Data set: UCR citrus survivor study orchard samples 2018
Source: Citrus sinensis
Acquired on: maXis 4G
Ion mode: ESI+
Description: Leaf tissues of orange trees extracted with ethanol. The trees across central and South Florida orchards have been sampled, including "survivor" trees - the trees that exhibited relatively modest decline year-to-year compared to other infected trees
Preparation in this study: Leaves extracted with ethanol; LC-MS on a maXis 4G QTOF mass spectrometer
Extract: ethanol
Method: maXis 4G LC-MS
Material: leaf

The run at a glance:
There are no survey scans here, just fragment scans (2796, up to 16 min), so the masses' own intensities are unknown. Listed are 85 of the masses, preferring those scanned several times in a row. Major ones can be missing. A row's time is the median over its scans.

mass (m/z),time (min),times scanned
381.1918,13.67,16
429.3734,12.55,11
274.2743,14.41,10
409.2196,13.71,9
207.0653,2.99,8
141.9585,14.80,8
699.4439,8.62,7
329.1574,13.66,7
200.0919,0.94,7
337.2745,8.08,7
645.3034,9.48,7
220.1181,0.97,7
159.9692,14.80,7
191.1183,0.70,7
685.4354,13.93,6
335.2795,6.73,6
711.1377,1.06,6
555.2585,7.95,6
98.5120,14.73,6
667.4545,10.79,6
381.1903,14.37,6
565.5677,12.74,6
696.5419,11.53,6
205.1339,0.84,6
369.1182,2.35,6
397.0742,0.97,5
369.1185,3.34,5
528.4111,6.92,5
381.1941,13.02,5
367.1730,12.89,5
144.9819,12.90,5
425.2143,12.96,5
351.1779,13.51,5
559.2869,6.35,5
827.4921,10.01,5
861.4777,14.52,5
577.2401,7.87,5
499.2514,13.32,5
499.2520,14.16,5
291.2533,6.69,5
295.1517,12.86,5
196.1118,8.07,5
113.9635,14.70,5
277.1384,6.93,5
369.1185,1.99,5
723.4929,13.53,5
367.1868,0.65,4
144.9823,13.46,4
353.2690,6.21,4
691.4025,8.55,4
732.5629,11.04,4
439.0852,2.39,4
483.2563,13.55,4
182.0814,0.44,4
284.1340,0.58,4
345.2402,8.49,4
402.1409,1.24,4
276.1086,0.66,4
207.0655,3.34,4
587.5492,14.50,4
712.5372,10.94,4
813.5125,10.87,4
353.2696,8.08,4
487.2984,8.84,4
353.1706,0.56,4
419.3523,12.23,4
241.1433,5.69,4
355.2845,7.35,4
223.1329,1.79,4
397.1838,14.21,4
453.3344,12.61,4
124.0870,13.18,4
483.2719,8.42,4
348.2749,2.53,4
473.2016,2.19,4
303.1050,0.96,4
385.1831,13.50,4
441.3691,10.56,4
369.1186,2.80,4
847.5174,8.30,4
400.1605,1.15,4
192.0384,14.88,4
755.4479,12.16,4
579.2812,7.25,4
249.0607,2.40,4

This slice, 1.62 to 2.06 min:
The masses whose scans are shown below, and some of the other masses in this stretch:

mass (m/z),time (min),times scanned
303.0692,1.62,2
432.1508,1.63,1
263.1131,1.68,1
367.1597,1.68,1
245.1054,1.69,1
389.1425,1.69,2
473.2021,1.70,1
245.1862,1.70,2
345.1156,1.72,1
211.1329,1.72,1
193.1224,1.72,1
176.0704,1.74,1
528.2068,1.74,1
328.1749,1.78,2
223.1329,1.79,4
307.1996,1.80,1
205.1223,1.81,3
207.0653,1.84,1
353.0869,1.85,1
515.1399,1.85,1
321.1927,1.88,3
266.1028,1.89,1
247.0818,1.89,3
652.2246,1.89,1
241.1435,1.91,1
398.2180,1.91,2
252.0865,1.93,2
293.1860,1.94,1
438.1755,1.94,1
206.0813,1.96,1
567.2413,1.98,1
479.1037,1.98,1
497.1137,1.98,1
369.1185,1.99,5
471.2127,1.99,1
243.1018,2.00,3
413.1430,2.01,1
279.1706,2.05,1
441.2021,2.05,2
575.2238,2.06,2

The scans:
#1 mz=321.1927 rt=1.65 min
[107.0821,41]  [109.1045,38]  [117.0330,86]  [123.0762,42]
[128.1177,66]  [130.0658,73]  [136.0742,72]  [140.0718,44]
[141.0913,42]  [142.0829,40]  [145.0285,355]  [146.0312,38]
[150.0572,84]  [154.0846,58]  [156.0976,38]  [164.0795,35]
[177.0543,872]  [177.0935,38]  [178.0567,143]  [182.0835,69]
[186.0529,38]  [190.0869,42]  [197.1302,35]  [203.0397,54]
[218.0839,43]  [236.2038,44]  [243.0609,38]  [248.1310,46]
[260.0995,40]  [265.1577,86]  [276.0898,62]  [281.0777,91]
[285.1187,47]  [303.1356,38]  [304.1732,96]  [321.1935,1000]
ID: Ion C16H25N4O3+, likely [M+H]+ of C16H24N4O3; structure open. A better scan would help confirm this.
Peak assignments: m/z 321.1935 precursor; m/z 190.0869 C11H12NO2+ (loss of C5H13N3O); m/z 177.0543 C10H9O3+ (loss of C6H16N4); m/z 145.0285 C9H5O2+ (loss of C7H20N4O); m/z 141.0913 C8H13O2+ (loss of C8H12N4O); m/z 130.0658 C9H8N+ (loss of C7H17N3O3); m/z 128.1177 C6H14N3+ (loss of C10H11NO3); m/z 123.0762 C3H11N2O3+ (loss of C13H14N2); m/z 117.0330 C8H5O+; m/z 107.0821 C3H11N2O2+
Structure candidates for C16H24N4O3 [M+H]+, most likely first: COc1cc(C=CC(=O)NCCCCCNC(=N)N)ccc1O (in silico): 14%; not listed: 86%

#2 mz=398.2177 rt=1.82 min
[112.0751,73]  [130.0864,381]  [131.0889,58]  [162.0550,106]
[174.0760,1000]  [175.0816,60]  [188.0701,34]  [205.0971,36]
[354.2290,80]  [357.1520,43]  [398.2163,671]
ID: Tentative composition C20H32NO7+. A better scan would help confirm this.
Peak assignments: m/z 398.2163 precursor; m/z 354.2290 C19H32NO5+ (loss of CO2); m/z 174.0760 C7H12NO4+; m/z 162.0550 C9H8NO2+; m/z 130.0864 C6H12NO2+; m/z 112.0751 C6H10NO+

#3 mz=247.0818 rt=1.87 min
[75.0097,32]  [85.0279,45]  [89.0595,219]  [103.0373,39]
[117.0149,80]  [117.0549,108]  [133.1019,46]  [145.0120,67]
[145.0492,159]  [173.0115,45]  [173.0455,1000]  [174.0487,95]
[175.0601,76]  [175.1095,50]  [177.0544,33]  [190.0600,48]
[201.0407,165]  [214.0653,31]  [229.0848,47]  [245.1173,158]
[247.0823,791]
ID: Tentative composition C10H15O7+. A better scan would help confirm this.

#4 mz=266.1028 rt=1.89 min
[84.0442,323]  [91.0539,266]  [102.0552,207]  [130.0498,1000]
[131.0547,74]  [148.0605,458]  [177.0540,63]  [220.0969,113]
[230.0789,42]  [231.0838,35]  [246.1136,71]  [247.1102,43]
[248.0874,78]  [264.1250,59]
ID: [M+H]+ of C13H15NO5. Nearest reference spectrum N-Phenylacetylglutamic acid, O=C(O)CCC(NC(=O)Cc1ccccc1)C(=O)O; the fit is partial, so an isomer is as likely.
Peak assignments: m/z 220.0969 C12H14NO3+ (loss of CH2O2); m/z 148.0605 C5H10NO4+ (loss of C8H6O); m/z 130.0498 C5H8NO3+ (loss of C8H8O2); m/z 102.0552 C4H8NO2+ (loss of C9H8O3); m/z 91.0539 C7H7+ (loss of C6H9NO5); m/z 84.0442 C4H6NO+ (loss of C9H10O4)

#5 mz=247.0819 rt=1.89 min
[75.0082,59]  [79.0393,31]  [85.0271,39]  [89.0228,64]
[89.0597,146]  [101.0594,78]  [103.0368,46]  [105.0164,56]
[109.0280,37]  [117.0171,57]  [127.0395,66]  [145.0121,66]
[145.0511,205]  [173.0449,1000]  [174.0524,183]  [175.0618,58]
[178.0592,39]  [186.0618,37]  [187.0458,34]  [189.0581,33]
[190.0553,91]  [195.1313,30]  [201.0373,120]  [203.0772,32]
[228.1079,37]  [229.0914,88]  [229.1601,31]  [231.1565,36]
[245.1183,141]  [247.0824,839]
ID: Tentative composition C10H15O7+. A better scan would help confirm this.
Peak assignments: m/z 247.0824 precursor; m/z 173.0449 C7H9O5+ (loss of C3H6O2); m/z 127.0395 C6H7O3+ (loss of C4H8O4); m/z 101.0594 C5H9O2+ (loss of C5H6O5); m/z 89.0597 C4H9O2+ (loss of C6H6O5); m/z 89.0228 C3H5O3+ (loss of C7H10O4); m/z 75.0082 C2H3O3+ (loss of C8H12O4)
Structure candidates for C10H14O7 [M+H]+, most likely first: CC(=O)OC1CC(OC(C)=O)C(O)C(O)C1=O: 10%; CC(=O)OC1C2COC(O2)C(OC(C)=O)C1O: 8%; CC(=O)OC1C(O)C(O)C(OC(C)=O)C2OC12: 5%; not listed: 77%

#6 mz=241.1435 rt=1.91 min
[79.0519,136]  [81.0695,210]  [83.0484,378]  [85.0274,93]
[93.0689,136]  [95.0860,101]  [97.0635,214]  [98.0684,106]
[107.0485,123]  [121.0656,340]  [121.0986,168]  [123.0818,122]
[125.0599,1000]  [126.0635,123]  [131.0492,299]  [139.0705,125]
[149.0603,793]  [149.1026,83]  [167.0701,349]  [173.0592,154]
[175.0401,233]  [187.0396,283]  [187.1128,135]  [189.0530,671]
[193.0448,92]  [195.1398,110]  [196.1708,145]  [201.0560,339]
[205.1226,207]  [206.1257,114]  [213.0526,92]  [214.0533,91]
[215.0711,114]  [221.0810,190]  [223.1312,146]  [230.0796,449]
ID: The ion is C13H21O4+. Much of the strong signal is not assigned to this ion.

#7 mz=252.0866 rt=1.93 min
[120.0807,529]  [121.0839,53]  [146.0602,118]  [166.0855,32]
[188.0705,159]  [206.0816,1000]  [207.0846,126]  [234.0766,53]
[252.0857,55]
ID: [M+H]+ of C12H13NO5, probably n-carboxyacetyl-d-phenylalanine, O=C(O)CC(=O)NC(Cc1ccccc1)C(=O)O.
Peak assignments: m/z 252.0857 precursor; m/z 234.0766 C12H12NO4+ (loss of H2O); m/z 206.0816 C11H12NO3+ (loss of CH2O2); m/z 188.0705 C11H10NO2+ (loss of CH2O2 + H2O); m/z 146.0602 C9H8NO+ (loss of C3H6O4); m/z 120.0807 C8H10N+ phenylalanine immonium
Structure candidates for C12H13NO5 [M+H]+, most likely first: n-carboxyacetyl-d-phenylalanine, O=C(O)CC(=O)NC(Cc1ccccc1)C(=O)O: 74%; not listed: 26%

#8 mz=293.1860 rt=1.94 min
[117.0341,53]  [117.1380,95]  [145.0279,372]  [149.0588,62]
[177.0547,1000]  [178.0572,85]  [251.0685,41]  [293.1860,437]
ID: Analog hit: Feruloylputrescine | COc1cc(C=CC(=O)NCCCCN)ccc1O | [M+H]+ | delta +28.0313 | +C2H4. Ion C16H25N2O3+, neutral C16H24N2O3. The link is tentative.
Peak assignments: m/z 293.1860 precursor; m/z 177.0547 C10H9O3+ (loss of C6H16N2); m/z 149.0588 C9H9O2+ (loss of C7H16N2O); m/z 145.0279 C9H5O2+; m/z 117.1380 C6H17N2+ (loss of C10H8O3); m/z 117.0341 C8H5O+ (loss of C8H20N2O2)

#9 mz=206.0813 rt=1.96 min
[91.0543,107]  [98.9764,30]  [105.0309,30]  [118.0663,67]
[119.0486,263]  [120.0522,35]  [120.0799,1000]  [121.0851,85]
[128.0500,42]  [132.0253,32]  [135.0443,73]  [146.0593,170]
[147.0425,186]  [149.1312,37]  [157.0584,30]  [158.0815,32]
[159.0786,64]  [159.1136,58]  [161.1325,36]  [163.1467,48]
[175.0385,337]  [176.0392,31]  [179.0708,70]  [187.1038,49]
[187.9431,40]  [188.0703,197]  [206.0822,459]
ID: The ion is C11H12NO3+. Possibly formed in the source.
Peak assignments: m/z 206.0822 precursor; m/z 188.0703 C11H10NO2+ (loss of H2O); m/z 179.0708 C10H11O3+ (loss of HCN); m/z 175.0385 C10H7O3+ (loss of CH5N); m/z 146.0593 C9H8NO+ (loss of C2H4O2); m/z 135.0443 C8H7O2+ (loss of C3H5NO); m/z 128.0500 C9H6N+ (loss of C2H6O3); m/z 120.0799 C8H10N+ (loss of C3H2O3); m/z 119.0486 C8H7O+ (loss of C3H5NO2); m/z 91.0543 C7H7+ (loss of C4H5NO3)

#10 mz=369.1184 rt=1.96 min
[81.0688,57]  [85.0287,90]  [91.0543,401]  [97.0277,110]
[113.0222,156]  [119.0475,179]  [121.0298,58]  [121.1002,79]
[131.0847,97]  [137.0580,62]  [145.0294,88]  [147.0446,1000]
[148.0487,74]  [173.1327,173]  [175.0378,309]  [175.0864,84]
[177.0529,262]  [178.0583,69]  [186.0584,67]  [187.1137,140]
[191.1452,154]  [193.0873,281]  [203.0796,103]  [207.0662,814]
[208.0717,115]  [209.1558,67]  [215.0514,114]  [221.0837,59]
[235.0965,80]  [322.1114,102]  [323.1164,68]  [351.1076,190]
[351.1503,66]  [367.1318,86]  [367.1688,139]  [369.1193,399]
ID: Ion C17H21O9+, likely [M+H]+ of C17H20O9; structure open. A better scan would help confirm this.
Peak assignments: m/z 369.1193 precursor; m/z 351.1076 C17H19O8+ (loss of H2O); m/z 235.0965 C13H15O4+ (loss of C4H6O5); m/z 207.0662 C11H11O4+ (loss of C6H10O5); m/z 173.1327 C13H17+ (loss of C4H4O9); m/z 147.0446 C9H7O2+; m/z 131.0847 C10H11+; m/z 121.1002 C9H13+; m/z 97.0277 C5H5O2+; m/z 91.0543 C7H7+; m/z 85.0287 C4H5O2+

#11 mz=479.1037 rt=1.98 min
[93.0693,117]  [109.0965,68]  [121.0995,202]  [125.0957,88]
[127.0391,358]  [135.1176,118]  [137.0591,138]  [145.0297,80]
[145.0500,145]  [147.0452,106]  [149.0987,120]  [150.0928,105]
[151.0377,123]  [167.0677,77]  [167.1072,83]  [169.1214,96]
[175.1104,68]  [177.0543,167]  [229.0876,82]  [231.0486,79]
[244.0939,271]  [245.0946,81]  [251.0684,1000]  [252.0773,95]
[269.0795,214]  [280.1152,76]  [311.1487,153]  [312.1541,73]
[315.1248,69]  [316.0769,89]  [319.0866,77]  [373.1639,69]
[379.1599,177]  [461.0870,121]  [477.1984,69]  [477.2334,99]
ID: Fragments with one fitting formula: 167.1072 C10H15O2+, 135.1176 C10H15+, 127.0391 C6H7O3+, 93.0693 C7H9+.

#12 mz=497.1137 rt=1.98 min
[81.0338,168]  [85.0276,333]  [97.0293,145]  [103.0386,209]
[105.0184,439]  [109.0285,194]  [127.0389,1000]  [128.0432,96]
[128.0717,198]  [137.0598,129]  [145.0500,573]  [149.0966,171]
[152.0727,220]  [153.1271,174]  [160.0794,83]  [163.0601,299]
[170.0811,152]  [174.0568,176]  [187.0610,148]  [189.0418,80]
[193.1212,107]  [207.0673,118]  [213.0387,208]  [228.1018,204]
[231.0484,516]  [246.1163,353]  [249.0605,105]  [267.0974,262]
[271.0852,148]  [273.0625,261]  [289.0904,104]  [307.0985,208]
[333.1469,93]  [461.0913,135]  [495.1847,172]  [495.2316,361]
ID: Mass differences fit 2 H2O to 461.0913. Fragments with one fitting formula: 149.0966 C10H13O+, 127.0389 C6H7O3+, 109.0285 C6H5O2+, 105.0184 C3H5O4+, 103.0386 C4H7O3+, 85.0276 C4H5O2+, 81.0338 C5H5O+.

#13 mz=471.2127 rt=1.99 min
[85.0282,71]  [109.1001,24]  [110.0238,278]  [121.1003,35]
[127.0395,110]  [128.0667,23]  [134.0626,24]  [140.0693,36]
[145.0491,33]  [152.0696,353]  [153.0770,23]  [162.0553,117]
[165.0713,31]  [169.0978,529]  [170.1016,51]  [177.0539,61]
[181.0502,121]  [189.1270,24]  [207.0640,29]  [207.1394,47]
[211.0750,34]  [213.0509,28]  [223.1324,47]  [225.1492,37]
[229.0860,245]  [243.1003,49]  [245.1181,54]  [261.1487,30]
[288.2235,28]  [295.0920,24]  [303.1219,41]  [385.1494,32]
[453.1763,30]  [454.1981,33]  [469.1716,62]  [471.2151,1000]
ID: Fragments with one fitting formula: 127.0395 C6H7O3+, 121.1003 C9H13+, 110.0238 C5H4NO2+, 85.0282 C4H5O2+.

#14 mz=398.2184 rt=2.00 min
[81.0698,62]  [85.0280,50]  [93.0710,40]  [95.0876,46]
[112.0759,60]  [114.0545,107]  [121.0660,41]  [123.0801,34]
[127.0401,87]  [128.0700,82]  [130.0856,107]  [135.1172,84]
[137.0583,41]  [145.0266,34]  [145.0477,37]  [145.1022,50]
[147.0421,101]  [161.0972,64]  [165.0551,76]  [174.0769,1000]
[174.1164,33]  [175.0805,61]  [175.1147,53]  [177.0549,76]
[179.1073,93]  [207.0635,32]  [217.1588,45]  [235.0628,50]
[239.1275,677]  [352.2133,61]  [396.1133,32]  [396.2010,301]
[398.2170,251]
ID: Tentative composition C20H32NO7+. A better scan would help confirm this.
Peak assignments: m/z 398.2170 precursor; m/z 352.2133 C19H30NO5+ (loss of CH2O2); m/z 239.1275 C13H19O4+ (loss of C7H13NO3); m/z 217.1588 C15H21O+ (loss of C5H11NO6); m/z 179.1073 C11H15O2+; m/z 177.0549 C10H9O3+; m/z 174.0769 C7H12NO4+; m/z 165.0551 C9H9O3+; m/z 135.1172 C10H15+; m/z 130.0856 C6H12NO2+; m/z 128.0700 C6H10NO2+; m/z 114.0545 C5H8NO2+; m/z 112.0759 C6H10NO+; m/z 85.0280 C4H5O2+; m/z 81.0698 C6H9+

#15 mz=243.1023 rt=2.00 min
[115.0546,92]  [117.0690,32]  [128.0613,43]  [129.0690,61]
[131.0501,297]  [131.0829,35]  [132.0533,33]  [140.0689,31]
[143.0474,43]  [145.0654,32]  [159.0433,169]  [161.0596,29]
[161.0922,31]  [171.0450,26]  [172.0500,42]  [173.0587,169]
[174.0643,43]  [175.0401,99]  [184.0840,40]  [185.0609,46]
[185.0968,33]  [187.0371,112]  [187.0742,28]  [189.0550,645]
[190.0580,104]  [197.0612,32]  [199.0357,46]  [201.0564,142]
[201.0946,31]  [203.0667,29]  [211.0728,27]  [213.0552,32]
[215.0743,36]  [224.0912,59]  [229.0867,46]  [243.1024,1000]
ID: The ion is C15H15O3+. A better scan would help confirm this.
Peak assignments: m/z 243.1024 precursor; m/z 229.0867 C14H13O3+ (loss of CH2); m/z 213.0552 C13H9O3+ (loss of C2H6); m/z 189.0550 C11H9O3+ (loss of C4H6); m/z 185.0968 C13H13O+ (loss of C2H2O2); m/z 173.0587 C11H9O2+ (loss of C4H6O); m/z 171.0450 C11H7O2+ (loss of C4H8O); m/z 161.0596 C10H9O2+ (loss of C5H6O); m/z 159.0433 C10H7O2+ (loss of C5H8O); m/z 145.0654 C10H9O+ (loss of C5H6O2); m/z 131.0501 C9H7O+ (loss of C6H8O2); m/z 129.0690 C10H9+ (loss of C5H6O3); m/z 117.0690 C9H9+ (loss of C6H6O3); m/z 115.0546 C9H7+ (loss of C6H8O3)

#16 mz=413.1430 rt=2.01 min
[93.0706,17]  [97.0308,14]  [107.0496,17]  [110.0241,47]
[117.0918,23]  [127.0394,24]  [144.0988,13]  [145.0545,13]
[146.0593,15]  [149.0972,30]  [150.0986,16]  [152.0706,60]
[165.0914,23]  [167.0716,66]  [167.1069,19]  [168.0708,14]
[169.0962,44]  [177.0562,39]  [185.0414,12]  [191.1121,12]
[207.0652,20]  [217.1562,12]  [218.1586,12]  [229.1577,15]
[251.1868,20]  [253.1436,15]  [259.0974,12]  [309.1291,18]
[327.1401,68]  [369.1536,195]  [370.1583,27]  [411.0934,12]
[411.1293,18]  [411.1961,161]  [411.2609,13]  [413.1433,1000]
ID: Mass differences fit CO2 to 369.1536. Fragments with one fitting formula: 152.0706 C8H10NO2+, 127.0394 C6H7O3+, 117.0918 C6H13O2+, 110.0241 C5H4NO2+, 107.0496 C7H7O+, 93.0706 C7H9+.

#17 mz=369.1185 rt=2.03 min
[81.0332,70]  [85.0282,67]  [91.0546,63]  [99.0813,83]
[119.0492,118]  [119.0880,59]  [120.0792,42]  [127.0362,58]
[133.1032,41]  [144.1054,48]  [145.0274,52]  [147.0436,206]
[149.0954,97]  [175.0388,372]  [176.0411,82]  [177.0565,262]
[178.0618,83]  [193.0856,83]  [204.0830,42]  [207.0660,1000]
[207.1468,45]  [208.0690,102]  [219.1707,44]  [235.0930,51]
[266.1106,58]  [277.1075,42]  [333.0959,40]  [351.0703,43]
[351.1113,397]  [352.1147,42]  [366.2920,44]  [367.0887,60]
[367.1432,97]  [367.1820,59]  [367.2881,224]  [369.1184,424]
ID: Ion C17H21O9+, likely [M+H]+ of C17H20O9; structure open. Likely class: Cinnamic acids and derivatives.
Peak assignments: m/z 369.1184 precursor; m/z 333.0959 C17H17O7+ (loss of 2 H2O); m/z 277.1075 C15H17O5+ (loss of C2H4O4); m/z 207.0660 C11H11O4+ (loss of C6H10O5); m/z 193.0856 C11H13O3+ (loss of C6H8O6); m/z 175.0388 C10H7O3+ (loss of C7H14O6); m/z 149.0954 C10H13O+; m/z 147.0436 C9H7O2+; m/z 145.0274 C9H5O2+; m/z 119.0492 C8H7O+; m/z 99.0813 C6H11O+; m/z 91.0546 C7H7+; m/z 85.0282 C4H5O2+; m/z 81.0332 C5H5O+

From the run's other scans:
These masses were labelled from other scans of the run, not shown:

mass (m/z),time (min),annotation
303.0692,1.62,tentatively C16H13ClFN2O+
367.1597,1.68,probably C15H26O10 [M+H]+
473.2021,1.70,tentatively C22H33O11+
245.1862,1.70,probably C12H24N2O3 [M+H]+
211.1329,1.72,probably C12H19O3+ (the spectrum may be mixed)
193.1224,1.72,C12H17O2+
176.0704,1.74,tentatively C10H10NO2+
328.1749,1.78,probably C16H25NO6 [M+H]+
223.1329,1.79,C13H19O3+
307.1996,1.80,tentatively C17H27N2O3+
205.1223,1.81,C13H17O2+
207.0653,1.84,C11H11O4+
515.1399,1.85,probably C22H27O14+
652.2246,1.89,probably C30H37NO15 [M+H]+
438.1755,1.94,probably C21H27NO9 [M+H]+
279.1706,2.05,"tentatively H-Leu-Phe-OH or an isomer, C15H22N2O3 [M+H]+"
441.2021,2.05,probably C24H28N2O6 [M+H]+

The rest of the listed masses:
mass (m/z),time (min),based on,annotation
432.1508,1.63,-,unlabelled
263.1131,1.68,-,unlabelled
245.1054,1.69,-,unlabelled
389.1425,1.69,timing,probably [M+Na]+ of the molecule that gives 367.1597 (C15H26O10)
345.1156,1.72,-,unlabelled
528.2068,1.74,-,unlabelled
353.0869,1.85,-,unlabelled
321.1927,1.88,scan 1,probably C16H24N4O3 [M+H]+
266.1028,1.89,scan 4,"tentatively N-Phenylacetylglutamic acid or an isomer, C13H15NO5 [M+H]+"
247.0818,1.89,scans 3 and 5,tentatively C10H15O7+
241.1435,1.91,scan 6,probably C13H21O4+ (the spectrum may be mixed)
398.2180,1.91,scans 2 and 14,tentatively C20H32NO7+
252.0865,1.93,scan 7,"likely n-carboxyacetyl-d-phenylalanine, C12H13NO5 [M+H]+"
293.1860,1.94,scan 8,probably C16H24N2O3 [M+H]+
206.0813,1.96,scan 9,C11H12NO3+
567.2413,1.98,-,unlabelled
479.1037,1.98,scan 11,unlabelled
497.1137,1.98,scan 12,unlabelled
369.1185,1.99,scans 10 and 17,probably C17H20O9 [M+H]+
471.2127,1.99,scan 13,unlabelled
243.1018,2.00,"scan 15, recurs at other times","probably C15H15O3+ (perhaps background, or a peak's tail)"
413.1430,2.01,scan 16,unlabelled
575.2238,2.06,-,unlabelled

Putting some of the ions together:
- At 1.68 min, 2 masses probably come from one molecule, C15H26O10: 367.1597 [M+H]+ and 389.1425 [M+Na]+.